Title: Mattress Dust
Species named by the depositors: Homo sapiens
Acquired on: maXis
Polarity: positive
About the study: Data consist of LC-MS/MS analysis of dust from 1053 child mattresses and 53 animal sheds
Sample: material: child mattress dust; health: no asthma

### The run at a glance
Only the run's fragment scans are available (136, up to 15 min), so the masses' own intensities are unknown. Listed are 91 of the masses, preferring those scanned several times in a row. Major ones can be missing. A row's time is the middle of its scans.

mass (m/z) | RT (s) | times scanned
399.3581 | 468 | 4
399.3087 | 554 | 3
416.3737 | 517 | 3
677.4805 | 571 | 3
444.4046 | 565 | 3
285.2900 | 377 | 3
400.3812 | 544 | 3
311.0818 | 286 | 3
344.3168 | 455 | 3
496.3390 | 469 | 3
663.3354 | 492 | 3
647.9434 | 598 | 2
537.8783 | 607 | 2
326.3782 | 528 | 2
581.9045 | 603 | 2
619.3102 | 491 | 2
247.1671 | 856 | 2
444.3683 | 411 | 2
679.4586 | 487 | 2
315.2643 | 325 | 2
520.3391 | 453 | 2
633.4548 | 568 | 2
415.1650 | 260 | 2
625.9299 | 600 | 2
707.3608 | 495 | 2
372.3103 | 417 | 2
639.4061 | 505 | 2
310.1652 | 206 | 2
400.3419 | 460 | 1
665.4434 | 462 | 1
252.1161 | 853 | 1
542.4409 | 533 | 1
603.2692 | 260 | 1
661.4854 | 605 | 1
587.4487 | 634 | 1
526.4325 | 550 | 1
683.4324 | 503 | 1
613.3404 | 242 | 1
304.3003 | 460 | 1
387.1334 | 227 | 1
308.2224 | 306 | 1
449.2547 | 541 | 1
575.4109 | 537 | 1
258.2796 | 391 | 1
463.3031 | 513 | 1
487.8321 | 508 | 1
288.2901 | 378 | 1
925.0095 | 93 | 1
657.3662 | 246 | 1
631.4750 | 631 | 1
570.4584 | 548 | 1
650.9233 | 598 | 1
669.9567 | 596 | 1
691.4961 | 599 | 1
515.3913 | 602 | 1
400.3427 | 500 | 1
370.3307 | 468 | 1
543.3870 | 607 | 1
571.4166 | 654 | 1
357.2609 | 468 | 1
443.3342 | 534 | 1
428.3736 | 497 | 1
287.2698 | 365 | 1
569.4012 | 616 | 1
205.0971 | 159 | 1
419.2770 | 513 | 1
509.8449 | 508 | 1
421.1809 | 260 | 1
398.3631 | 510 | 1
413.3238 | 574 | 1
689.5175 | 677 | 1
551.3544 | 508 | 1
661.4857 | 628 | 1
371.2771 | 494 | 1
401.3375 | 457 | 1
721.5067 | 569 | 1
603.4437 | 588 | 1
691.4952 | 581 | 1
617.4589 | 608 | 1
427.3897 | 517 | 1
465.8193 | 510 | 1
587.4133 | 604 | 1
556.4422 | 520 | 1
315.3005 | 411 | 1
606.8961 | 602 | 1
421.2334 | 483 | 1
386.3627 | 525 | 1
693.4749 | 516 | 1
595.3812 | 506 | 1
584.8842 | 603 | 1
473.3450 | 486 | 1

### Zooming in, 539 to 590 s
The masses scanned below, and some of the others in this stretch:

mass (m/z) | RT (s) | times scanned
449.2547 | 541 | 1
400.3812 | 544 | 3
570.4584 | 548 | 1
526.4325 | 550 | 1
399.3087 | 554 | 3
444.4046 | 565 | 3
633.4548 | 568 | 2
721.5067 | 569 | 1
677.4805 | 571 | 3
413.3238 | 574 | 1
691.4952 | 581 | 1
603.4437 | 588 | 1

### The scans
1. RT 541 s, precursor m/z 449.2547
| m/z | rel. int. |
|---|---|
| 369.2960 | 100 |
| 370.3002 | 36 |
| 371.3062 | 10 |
Likely 2-[2-(2-tetradecoxyethoxy)ethoxy]ethyl hydrogen sulfate, CCCCCCCCCCCCCCOCCOCCOCCOS(=O)(=O)O or a close isomer (C20H42O7S, [M+Na]+). Likely class: Organic sulfuric acids and derivatives.
Fragment ions:
  m/z 369.2960 C20H42NaO4+ (SO3 lost)

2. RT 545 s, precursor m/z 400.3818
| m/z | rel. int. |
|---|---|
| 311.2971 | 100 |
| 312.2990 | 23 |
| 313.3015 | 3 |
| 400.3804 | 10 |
Tentatively 2-hydroxyethyl-dimethyl-(2-octadecanoyloxyethyl)azanium, CCCCCCCCCCCCCCCCCC(=O)OCC[N+](C)(C)CCO or a related isomer (C24H50NO3, [M]+).
Fragment ions:
  m/z 311.2971 C20H39O2+ (C4H11NO lost)
  m/z 400.3804 precursor

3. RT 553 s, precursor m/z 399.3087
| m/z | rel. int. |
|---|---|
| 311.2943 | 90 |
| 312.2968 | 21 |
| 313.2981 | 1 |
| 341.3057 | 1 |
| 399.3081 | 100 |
Tentatively 2-[2-[2-(2-tridecan-7-yloxyethoxy)ethoxy]ethoxy]ethanol, CCCCCCC(CCCCCC)OCCOCCOCCOCCO or a related isomer (C21H44O5, [M+Na]+). Likely class: Organooxygen compounds. This ion alone may not settle the call.
Fragment ions:
  m/z 311.2943 C20H39O2+
  m/z 399.3081 precursor

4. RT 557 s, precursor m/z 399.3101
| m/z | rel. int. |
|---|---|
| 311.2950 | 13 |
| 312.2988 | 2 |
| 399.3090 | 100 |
Tentatively 2-[2-[2-(2-tridecan-7-yloxyethoxy)ethoxy]ethoxy]ethanol, CCCCCCC(CCCCCC)OCCOCCOCCOCCO or a related isomer (C21H44O5, [M+Na]+). Likely class: Organooxygen compounds. This ion alone may not settle the call.
Fragment ions:
  m/z 311.2950 C20H39O2+
  m/z 399.3090 precursor

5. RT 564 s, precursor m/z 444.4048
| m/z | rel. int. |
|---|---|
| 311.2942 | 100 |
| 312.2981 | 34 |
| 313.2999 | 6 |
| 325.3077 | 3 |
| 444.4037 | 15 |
Ion formula probably C26H54NO4+.
Fragment ions:
  m/z 311.2942 C20H39O2+
  m/z 444.4037 precursor
Ranked candidates for C26H54NO4 [M]+:
  CCCCCCCCCCCCCCCCCC(=O)OCC[N+](C)(C)CCOCCO (in silico), p=0.11
  other, p=0.89

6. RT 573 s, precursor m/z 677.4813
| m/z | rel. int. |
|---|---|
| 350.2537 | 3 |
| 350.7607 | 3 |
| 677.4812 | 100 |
Tentatively CCCCCCCCCCCCCCOCCOCCOCCOCCOCCOCCOCCOCCOCCOCCO or a related isomer (C34H70O11, [M+Na]+). Likely class: Organooxygen compounds. This ion alone may not settle the call.

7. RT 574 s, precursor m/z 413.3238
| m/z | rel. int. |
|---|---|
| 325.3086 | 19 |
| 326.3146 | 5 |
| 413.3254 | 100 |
Likely formula C22H46O5 ([M+Na]+, ion C22H46NaO5+). Likely class: Organooxygen compounds. This ion alone may not settle the call.
Fragment ions:
  m/z 325.3086 C21H41O2+
  m/z 413.3254 precursor

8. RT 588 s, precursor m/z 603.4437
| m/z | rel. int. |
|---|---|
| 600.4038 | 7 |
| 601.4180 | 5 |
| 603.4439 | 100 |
Ion formula probably C31H64NaO9+. This scan alone may not settle the call.

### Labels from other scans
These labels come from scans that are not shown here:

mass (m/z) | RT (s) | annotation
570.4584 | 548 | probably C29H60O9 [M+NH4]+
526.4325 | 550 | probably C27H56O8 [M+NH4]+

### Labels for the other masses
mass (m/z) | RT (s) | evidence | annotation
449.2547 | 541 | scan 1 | likely 2-[2-(2-tetradecoxyethoxy)ethoxy]ethyl hydrogen sulfate or an isomer, C20H42O7S [M+Na]+, usually a lab contaminant
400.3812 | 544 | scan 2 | tentatively 2-hydroxyethyl-dimethyl-(2-octadecanoyloxyethyl)azanium or an isomer, C24H50NO3 [M]+, usually a lab contaminant
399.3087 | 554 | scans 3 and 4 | tentatively 2-[2-[2-(2-tridecan-7-yloxyethoxy)ethoxy]ethoxy]ethanol or an isomer, C21H44O5 [M+Na]+, usually a lab contaminant
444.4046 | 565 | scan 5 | tentatively C26H54NO4+
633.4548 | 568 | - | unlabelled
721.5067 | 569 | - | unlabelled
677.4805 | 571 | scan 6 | tentatively CCCCCCCCCCCCCCOCCOCCOCCOCCOCCOCCOCCOCCOCCOCCO or an isomer, C34H70O11 [M+Na]+, usually a lab contaminant
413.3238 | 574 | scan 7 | probably C22H46O5 [M+Na]+
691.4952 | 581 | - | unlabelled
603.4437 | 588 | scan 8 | tentatively C31H64NaO9+